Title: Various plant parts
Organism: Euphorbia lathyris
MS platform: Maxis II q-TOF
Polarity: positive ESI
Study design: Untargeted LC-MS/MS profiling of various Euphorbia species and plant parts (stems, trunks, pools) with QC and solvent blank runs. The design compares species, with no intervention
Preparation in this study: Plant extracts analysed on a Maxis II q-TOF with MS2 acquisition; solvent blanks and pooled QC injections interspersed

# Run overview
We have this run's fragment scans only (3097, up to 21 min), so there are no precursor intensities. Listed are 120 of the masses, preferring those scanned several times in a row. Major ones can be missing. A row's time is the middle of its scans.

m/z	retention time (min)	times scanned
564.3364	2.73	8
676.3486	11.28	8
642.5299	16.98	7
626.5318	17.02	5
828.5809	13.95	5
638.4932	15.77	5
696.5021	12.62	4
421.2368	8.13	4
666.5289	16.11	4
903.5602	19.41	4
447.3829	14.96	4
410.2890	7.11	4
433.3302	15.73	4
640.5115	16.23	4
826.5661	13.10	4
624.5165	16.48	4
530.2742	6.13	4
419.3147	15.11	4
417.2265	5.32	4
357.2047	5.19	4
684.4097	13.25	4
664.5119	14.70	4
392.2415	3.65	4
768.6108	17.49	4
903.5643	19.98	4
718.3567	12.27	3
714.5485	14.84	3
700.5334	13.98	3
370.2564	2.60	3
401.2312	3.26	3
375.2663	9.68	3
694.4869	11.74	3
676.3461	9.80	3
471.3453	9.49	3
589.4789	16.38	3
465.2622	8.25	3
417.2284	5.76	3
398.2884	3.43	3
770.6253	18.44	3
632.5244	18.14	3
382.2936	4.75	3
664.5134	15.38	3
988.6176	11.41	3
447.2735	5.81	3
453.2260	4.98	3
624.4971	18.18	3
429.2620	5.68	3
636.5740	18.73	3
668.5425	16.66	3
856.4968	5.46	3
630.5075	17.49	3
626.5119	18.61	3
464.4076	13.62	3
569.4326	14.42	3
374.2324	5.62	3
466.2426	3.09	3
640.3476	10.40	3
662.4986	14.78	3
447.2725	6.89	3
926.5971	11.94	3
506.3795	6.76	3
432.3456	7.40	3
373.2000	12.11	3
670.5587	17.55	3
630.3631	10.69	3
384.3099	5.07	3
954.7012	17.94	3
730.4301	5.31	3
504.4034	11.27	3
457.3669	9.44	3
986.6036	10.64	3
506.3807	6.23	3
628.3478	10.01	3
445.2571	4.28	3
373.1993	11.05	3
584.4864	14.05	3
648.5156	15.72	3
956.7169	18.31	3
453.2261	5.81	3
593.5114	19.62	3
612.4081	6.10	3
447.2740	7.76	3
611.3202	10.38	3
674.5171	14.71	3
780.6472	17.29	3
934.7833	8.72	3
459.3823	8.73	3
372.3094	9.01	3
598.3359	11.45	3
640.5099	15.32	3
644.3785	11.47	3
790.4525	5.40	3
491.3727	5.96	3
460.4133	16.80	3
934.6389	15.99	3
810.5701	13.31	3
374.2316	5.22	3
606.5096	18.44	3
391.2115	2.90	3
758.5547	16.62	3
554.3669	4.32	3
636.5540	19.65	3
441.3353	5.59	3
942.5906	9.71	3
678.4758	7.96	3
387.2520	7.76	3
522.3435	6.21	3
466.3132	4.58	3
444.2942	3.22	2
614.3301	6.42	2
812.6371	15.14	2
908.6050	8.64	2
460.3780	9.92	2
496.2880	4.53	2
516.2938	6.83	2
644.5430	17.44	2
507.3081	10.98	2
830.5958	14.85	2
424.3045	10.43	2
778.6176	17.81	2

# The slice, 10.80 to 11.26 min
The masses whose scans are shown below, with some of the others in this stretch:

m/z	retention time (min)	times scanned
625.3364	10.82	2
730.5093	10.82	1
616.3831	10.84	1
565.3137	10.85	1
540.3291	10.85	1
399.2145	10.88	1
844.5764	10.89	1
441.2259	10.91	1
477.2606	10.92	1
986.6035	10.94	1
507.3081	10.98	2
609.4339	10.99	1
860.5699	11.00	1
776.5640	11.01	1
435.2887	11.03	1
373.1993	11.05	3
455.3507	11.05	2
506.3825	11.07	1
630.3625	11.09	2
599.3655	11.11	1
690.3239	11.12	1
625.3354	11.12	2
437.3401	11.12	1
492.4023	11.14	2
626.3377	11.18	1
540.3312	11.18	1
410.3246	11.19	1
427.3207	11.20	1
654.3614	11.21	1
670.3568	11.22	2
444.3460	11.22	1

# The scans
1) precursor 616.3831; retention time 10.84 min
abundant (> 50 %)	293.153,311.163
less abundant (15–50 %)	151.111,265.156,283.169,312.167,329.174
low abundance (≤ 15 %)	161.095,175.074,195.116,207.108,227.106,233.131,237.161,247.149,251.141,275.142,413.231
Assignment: Tentative composition C35H54NO8+. Confidence 0.80.
Peak assignments: m/z 151.111 C10H15O+ | m/z 161.095 C11H13O+ | m/z 175.074 C11H11O2+ | m/z 195.116 C15H15+ | m/z 227.106 C15H15O2+ | m/z 233.131 C18H17+ | m/z 237.161 C18H21+ | m/z 251.141 C18H19O+ | m/z 265.156 C19H21O+ | m/z 275.142 C20H19O+ | m/z 283.169 C19H23O2+ | m/z 293.153 C20H21O2+ | m/z 311.163 C20H23O3+ | m/z 329.174 C20H25O4+ | m/z 413.231 C25H33O5+

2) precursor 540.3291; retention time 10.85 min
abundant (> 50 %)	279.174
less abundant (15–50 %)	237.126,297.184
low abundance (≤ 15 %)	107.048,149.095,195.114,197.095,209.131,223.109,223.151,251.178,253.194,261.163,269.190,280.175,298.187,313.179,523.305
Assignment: C32H46NO6+; most likely C32H42O6 as [M+NH4]+. No structure assigned. Confidence 0.98. Likely class: Prenol lipids.
Peak assignments: m/z 107.048 C7H7O+ | m/z 149.095 C10H13O+ | m/z 195.114 C15H15+ | m/z 197.095 C14H13O+ | m/z 209.131 C16H17+ | m/z 237.126 C17H17O+ | m/z 251.178 C19H23+ | m/z 269.190 C19H25O+ | m/z 279.174 C20H23O+ | m/z 297.184 C20H25O2+ | m/z 313.179 C20H25O3+ | m/z 523.305 C32H43O6+ loss of NH3

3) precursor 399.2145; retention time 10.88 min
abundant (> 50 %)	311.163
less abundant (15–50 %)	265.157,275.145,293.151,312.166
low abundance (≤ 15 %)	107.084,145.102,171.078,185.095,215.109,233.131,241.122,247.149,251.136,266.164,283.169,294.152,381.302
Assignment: The ion is C24H31O5+. Confidence 0.90.
Peak assignments: m/z 107.084 C8H11+ | m/z 185.095 C13H13O+ | m/z 233.131 C18H17+ | m/z 241.122 C16H17O2+ | m/z 265.157 C19H21O+ | m/z 283.169 C19H23O2+ | m/z 293.151 C20H21O2+ | m/z 311.163 C20H23O3+ loss of C4H8O2

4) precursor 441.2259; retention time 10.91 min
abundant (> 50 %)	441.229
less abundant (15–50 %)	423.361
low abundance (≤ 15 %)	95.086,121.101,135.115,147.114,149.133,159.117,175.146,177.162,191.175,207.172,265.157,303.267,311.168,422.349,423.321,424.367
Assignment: Small ions: 159.117 C12H15+, 95.086 C7H11+.

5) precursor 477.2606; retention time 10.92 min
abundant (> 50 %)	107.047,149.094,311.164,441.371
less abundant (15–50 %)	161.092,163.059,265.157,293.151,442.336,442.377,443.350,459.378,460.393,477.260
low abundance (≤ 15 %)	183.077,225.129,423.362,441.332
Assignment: Tentative composition C30H37O5+.

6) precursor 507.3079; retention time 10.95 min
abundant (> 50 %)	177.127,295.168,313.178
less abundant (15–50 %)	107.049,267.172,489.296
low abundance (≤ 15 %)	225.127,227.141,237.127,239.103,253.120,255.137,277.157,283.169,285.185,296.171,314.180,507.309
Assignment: The ion is C32H43O5+. Confidence 0.91.
Peak assignments: m/z 107.049 C7H7O+ | m/z 177.127 C12H17O+ | m/z 225.127 C16H17O+ | m/z 227.141 C16H19O+ | m/z 237.127 C17H17O+ | m/z 253.120 C17H17O2+ | m/z 255.137 C17H19O2+ | m/z 267.172 C19H23O+ | m/z 277.157 C20H21O+ | m/z 283.169 C19H23O2+ | m/z 285.185 C19H25O2+ | m/z 295.168 C20H23O2+ | m/z 313.178 C20H25O3+ | m/z 489.296 C32H41O4+ loss of H2O | m/z 507.309 C32H43O5+ precursor

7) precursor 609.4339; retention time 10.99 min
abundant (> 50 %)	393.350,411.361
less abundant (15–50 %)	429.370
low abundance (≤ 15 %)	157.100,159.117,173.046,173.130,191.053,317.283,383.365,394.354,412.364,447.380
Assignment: C35H61O8+; most likely C35H60O8 as [M+H]+. No structure assigned. Confidence 0.93. Likely class: Steroids and steroid derivatives.
Peak assignments: m/z 157.100 C12H13+ | m/z 159.117 C12H15+ | m/z 191.053 C7H11O6+ | m/z 383.365 C28H47+ | m/z 411.361 C29H47O+ | m/z 429.370 C29H49O2+

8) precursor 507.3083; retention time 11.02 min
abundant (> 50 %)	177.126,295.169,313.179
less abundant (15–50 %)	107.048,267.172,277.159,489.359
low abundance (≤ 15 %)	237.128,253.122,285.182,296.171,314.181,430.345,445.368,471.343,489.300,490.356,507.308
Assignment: The ion is C32H43O5+. Confidence 0.91.
Peak assignments: m/z 107.048 C7H7O+ | m/z 177.126 C12H17O+ | m/z 253.122 C17H17O2+ | m/z 267.172 C19H23O+ | m/z 277.159 C20H21O+ | m/z 285.182 C19H25O2+ | m/z 295.169 C20H23O2+ | m/z 313.179 C20H25O3+ | m/z 489.300 C32H41O4+ loss of H2O | m/z 507.308 C32H43O5+ precursor

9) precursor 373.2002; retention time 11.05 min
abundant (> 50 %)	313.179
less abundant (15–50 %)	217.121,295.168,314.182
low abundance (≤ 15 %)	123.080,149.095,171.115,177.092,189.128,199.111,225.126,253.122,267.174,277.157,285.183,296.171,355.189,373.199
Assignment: C22H29O5+; most likely C22H28O5 as [M+H]+. No structure assigned. Confidence 0.83.
Peak assignments: m/z 123.080 C8H11O+ | m/z 199.111 C14H15O+ | m/z 217.121 C14H17O2+ | m/z 225.126 C16H17O+ | m/z 253.122 C17H17O2+ | m/z 267.174 C19H23O+ | m/z 277.157 C20H21O+ | m/z 295.168 C20H23O2+ loss of C2H6O3 | m/z 313.179 C20H25O3+ loss of C2H4O2 | m/z 355.189 C22H27O4+ loss of H2O | m/z 373.199 C22H29O5+ precursor

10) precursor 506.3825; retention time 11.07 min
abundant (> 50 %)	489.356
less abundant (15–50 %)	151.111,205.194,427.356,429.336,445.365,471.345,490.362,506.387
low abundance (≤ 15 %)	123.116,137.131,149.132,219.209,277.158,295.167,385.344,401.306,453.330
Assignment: The ion is C30H52NO5+. Confidence 1.00.
Peak assignments: m/z 123.116 C9H15+ | m/z 137.131 C10H17+ | m/z 151.111 C10H15O+ | m/z 205.194 C15H25+ | m/z 219.209 C16H27+ | m/z 277.158 C20H21O+ | m/z 385.344 C27H45O+ | m/z 427.356 C29H47O2+ loss of CH5NO3 | m/z 429.336 C28H45O3+ loss of C2H7NO2 | m/z 445.365 C29H49O3+ loss of CH3NO2 | m/z 471.345 C30H47O4+ loss of H2O + NH3 | m/z 489.356 C30H49O5+ loss of NH3 | m/z 506.387 C30H52NO5+ precursor

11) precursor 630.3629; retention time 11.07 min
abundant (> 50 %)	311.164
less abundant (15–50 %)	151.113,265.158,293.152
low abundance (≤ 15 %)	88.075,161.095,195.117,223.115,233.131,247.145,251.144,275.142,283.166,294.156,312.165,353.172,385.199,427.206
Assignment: C35H52NO9+; most likely C35H48O9 as [M+NH4]+. No structure assigned. Confidence 0.98. Likely class: Prenol lipids.
Peak assignments: m/z 161.095 C11H13O+ | m/z 195.117 C15H15+ | m/z 233.131 C18H17+ | m/z 247.145 C19H19+ | m/z 265.158 C19H21O+ | m/z 275.142 C20H19O+ | m/z 283.166 C19H23O2+ | m/z 293.152 C20H21O2+ | m/z 311.164 C20H23O3+ | m/z 353.172 C22H25O4+ | m/z 385.199 C23H29O5+

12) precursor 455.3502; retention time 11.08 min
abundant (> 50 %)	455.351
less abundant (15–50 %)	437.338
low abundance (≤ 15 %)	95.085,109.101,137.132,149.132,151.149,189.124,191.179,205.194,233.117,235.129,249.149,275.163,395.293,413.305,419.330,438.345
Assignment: The ion is C30H47O3+. Confidence 0.98.
Peak assignments: m/z 95.085 C7H11+ | m/z 109.101 C8H13+ | m/z 137.132 C10H17+ | m/z 191.179 C14H23+ | m/z 205.194 C15H25+ | m/z 233.117 C14H17O3+ | m/z 249.149 C15H21O3+ | m/z 275.163 C17H23O3+ | m/z 395.293 C27H39O2+ loss of C3H8O | m/z 413.305 C27H41O3+ loss of C3H6 | m/z 419.330 C30H43O+ loss of 2 H2O | m/z 437.338 C30H45O2+ loss of H2O | m/z 438.345 C30H46O2+• | m/z 455.351 C30H47O3+ precursor

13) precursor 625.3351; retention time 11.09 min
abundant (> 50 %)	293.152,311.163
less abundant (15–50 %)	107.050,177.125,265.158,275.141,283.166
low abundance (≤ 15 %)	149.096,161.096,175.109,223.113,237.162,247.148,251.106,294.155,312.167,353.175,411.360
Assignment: C36H49O9+; most likely C36H48O9 as [M+H]+. No structure assigned. Confidence 0.75.
Peak assignments: m/z 149.096 C10H13O+ | m/z 161.096 C11H13O+ | m/z 177.125 C12H17O+ | m/z 237.162 C18H21+ | m/z 247.148 C19H19+ | m/z 251.106 C17H15O2+ | m/z 265.158 C19H21O+ | m/z 275.141 C20H19O+ | m/z 283.166 C19H23O2+ | m/z 293.152 C20H21O2+ | m/z 311.163 C20H23O3+ | m/z 353.175 C22H25O4+

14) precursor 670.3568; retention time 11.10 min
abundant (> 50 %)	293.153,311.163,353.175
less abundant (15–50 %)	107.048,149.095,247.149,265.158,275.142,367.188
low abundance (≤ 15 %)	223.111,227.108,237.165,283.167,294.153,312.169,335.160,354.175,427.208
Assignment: The ion is C37H52NO10+. Confidence 0.99. Likely class: Prenol lipids.
Peak assignments: m/z 107.048 C7H7O+ | m/z 149.095 C10H13O+ | m/z 223.111 C16H15O+ | m/z 265.158 C19H21O+ | m/z 275.142 C20H19O+ | m/z 283.167 C19H23O2+ | m/z 293.153 C20H21O2+ | m/z 294.153 C12H24NO7+ | m/z 311.163 C20H23O3+ | m/z 353.175 C25H23NO+• | m/z 354.175 C14H28NO9+ | m/z 367.188 C23H27O4+ | m/z 427.208 C25H31O6+

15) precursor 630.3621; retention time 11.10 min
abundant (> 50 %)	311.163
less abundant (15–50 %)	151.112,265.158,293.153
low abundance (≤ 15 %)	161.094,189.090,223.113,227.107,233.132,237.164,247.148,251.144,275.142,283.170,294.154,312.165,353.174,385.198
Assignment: C35H52NO9+; most likely C35H48O9 as [M+NH4]+. No structure assigned. Confidence 0.98. Likely class: Prenol lipids.
Peak assignments: m/z 151.112 C10H15O+ | m/z 161.094 C11H13O+ | m/z 189.090 C12H13O2+ | m/z 233.132 C18H17+ | m/z 247.148 C19H19+ | m/z 265.158 C19H21O+ | m/z 275.142 C20H19O+ | m/z 293.153 C20H21O2+ | m/z 311.163 C20H23O3+ | m/z 353.174 C22H25O4+ | m/z 385.198 C23H29O5+

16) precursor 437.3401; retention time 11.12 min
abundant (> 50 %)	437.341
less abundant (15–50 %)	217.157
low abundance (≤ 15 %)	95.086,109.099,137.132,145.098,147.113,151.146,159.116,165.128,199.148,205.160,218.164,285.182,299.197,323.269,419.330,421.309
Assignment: The ion is C30H45O2+. Confidence 0.97.
Peak assignments: m/z 137.132 C10H17+ | m/z 151.146 C11H19+ | m/z 159.116 C12H15+ | m/z 199.148 C15H19+ | m/z 217.157 C15H21O+ | m/z 218.164 C15H22O+• | m/z 285.182 C19H25O2+ | m/z 299.197 C20H27O2+ | m/z 419.330 C30H43O+ loss of H2O | m/z 421.309 C29H41O2+ loss of CH4 | m/z 437.341 C30H45O2+ precursor

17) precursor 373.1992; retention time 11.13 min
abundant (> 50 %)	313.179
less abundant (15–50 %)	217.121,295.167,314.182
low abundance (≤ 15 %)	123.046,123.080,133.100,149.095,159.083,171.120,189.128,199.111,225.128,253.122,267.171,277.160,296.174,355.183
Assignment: C22H29O5+; most likely C22H28O5 as [M+H]+. No structure assigned. Confidence 0.83.
Peak assignments: m/z 123.080 C8H11O+ | m/z 149.095 C10H13O+ | m/z 199.111 C14H15O+ | m/z 217.121 C14H17O2+ | m/z 253.122 C17H17O2+ | m/z 267.171 C19H23O+ | m/z 295.167 C20H23O2+ loss of C2H6O3 | m/z 313.179 C20H25O3+ loss of C2H4O2

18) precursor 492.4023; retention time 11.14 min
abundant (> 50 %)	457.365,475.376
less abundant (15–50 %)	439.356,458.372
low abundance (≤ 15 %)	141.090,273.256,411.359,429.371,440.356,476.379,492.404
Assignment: The ion is C30H54NO4+. Confidence 1.00.
Peak assignments: m/z 141.090 C8H13O2+ | m/z 273.256 C20H33+ | m/z 411.359 C29H47O+ | m/z 439.356 C30H47O2+ loss of 2 H2O + NH3 | m/z 457.365 C30H49O3+ loss of H2O + NH3 | m/z 458.372 C30H50O3+• | m/z 475.376 C30H51O4+ loss of NH3 | m/z 492.404 C30H54NO4+ precursor

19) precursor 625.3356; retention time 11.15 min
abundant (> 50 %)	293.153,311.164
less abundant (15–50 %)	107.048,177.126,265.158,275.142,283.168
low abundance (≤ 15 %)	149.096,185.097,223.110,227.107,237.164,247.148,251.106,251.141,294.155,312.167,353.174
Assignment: C36H49O9+; most likely C36H48O9 as [M+H]+. No structure assigned. Confidence 0.75.
Peak assignments: m/z 107.048 C7H7O+ | m/z 149.096 C10H13O+ | m/z 177.126 C12H17O+ | m/z 223.110 C16H15O+ | m/z 227.107 C15H15O2+ | m/z 247.148 C19H19+ | m/z 251.106 C17H15O2+ | m/z 251.141 C18H19O+ | m/z 265.158 C19H21O+ | m/z 275.142 C20H19O+ | m/z 283.168 C19H23O2+ | m/z 293.153 C20H21O2+ | m/z 311.164 C20H23O3+ | m/z 353.174 C22H25O4+

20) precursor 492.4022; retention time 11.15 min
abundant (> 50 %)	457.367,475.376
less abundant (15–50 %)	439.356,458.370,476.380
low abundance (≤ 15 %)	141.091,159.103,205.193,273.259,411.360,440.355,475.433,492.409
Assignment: C30H54NO4+; most likely C30H50O4 as [M+NH4]+. No structure assigned. Confidence 0.98.
Peak assignments: m/z 141.091 C8H13O2+ | m/z 411.360 C29H47O+ | m/z 439.356 C30H47O2+ loss of 2 H2O + NH3 | m/z 457.367 C30H49O3+ loss of H2O + NH3 | m/z 475.376 C30H51O4+ loss of NH3

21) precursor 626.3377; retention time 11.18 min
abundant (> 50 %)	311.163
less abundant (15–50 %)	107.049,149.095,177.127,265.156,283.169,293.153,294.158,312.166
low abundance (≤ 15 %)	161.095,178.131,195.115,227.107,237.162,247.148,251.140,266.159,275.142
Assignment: C36H49O9+; most likely C36H48O9 as [M+H]+. No structure assigned. The selected precursor is its M+1 isotope peak. Confidence 0.71.

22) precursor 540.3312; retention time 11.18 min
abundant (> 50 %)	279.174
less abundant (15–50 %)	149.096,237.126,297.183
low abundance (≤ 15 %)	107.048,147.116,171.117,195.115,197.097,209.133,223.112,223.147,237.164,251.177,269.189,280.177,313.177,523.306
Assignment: C32H46NO6+; most likely C32H42O6 as [M+NH4]+. No structure assigned. Confidence 0.98. Likely class: Prenol lipids.
Peak assignments: m/z 107.048 C7H7O+ | m/z 149.096 C10H13O+ | m/z 195.115 C15H15+ | m/z 209.133 C16H17+ | m/z 237.126 C17H17O+ | m/z 251.177 C19H23+ | m/z 269.189 C19H25O+ | m/z 279.174 C20H23O+ | m/z 297.183 C20H25O2+ | m/z 313.177 C20H25O3+ | m/z 523.306 C32H43O6+ loss of NH3

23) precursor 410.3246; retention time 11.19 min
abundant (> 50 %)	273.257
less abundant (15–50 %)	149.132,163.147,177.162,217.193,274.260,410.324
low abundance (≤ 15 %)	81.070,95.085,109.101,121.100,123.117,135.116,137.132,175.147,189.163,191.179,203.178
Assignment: C24H44NO4+; most likely C24H40O4 as [M+NH4]+. No structure assigned. Confidence 0.99.
Peak assignments: m/z 95.085 C7H11+ | m/z 109.101 C8H13+ | m/z 123.117 C9H15+ | m/z 135.116 C10H15+ | m/z 137.132 C10H17+ | m/z 163.147 C12H19+ | m/z 175.147 C13H19+ | m/z 177.162 C13H21+ | m/z 189.163 C14H21+ | m/z 191.179 C14H23+ | m/z 203.178 C15H23+ | m/z 217.193 C16H25+ | m/z 273.257 C20H33+ | m/z 410.324 C24H44NO4+ precursor

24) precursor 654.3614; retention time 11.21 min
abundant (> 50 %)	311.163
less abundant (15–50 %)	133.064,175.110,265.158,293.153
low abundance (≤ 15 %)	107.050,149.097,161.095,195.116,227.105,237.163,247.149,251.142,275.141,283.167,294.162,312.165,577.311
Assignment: C37H52NO9+; most likely C37H48O9 as [M+NH4]+. No structure assigned. Confidence 0.97. Likely class: Prenol lipids.
Peak assignments: m/z 133.064 C9H9O+ | m/z 161.095 C11H13O+ | m/z 175.110 C12H15O+ | m/z 195.116 C15H15+ | m/z 227.105 C15H15O2+ | m/z 237.163 C18H21+ | m/z 251.142 C18H19O+ | m/z 265.158 C19H21O+ | m/z 275.141 C20H19O+ | m/z 283.167 C19H23O2+ | m/z 293.153 C20H21O2+ | m/z 311.163 C20H23O3+ | m/z 577.311 C35H45O7+ loss of C2H7NO2

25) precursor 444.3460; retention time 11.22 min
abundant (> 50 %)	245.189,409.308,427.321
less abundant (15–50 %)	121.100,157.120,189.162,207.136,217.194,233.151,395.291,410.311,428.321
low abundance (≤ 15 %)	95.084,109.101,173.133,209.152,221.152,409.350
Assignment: Tentative composition C28H46NO3+. Confidence 0.81.
Peak assignments: m/z 95.084 C7H11+ | m/z 109.101 C8H13+ | m/z 173.133 C13H17+ | m/z 189.162 C14H21+ | m/z 207.136 C13H19O2+ | m/z 209.152 C13H21O2+ | m/z 217.194 C16H25+ | m/z 221.152 C14H21O2+ | m/z 233.151 C15H21O2+ | m/z 245.189 C17H25O+ | m/z 395.291 C27H39O2+ | m/z 409.308 C28H41O2+ loss of H2O + NH3 | m/z 427.321 C28H43O3+ loss of NH3

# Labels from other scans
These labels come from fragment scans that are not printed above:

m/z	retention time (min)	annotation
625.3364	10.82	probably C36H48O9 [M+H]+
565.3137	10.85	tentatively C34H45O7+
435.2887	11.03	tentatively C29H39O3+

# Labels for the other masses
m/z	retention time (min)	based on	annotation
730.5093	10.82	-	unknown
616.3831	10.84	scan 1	tentatively C35H54NO8+
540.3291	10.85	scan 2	probably C32H42O6 [M+NH4]+
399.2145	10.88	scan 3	C24H31O5+
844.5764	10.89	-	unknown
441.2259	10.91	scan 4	unknown
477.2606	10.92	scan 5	tentatively C30H37O5+
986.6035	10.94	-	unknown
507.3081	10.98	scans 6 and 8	C32H43O5+
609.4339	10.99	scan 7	probably C35H60O8 [M+H]+
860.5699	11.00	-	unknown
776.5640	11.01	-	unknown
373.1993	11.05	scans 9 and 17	probably C22H28O5 [M+H]+
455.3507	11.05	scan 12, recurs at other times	C30H47O3+ (perhaps background, or a peak's tail)
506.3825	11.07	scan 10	C30H52NO5+
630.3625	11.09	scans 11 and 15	probably C35H48O9 [M+NH4]+
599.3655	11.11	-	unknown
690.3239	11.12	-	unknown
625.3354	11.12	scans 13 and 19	probably C36H48O9 [M+H]+
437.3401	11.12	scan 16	C30H45O2+
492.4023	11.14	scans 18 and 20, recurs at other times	probably C30H50O4 [M+NH4]+ (perhaps background, or a peak's tail)
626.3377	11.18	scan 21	perhaps an isotope peak of C36H49O9+
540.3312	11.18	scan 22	probably C32H42O6 [M+NH4]+
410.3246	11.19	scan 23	probably C24H40O4 [M+NH4]+
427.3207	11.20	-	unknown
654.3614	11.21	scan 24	probably C37H48O9 [M+NH4]+
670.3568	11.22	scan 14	C37H52NO10+
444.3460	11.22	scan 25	tentatively C28H46NO3+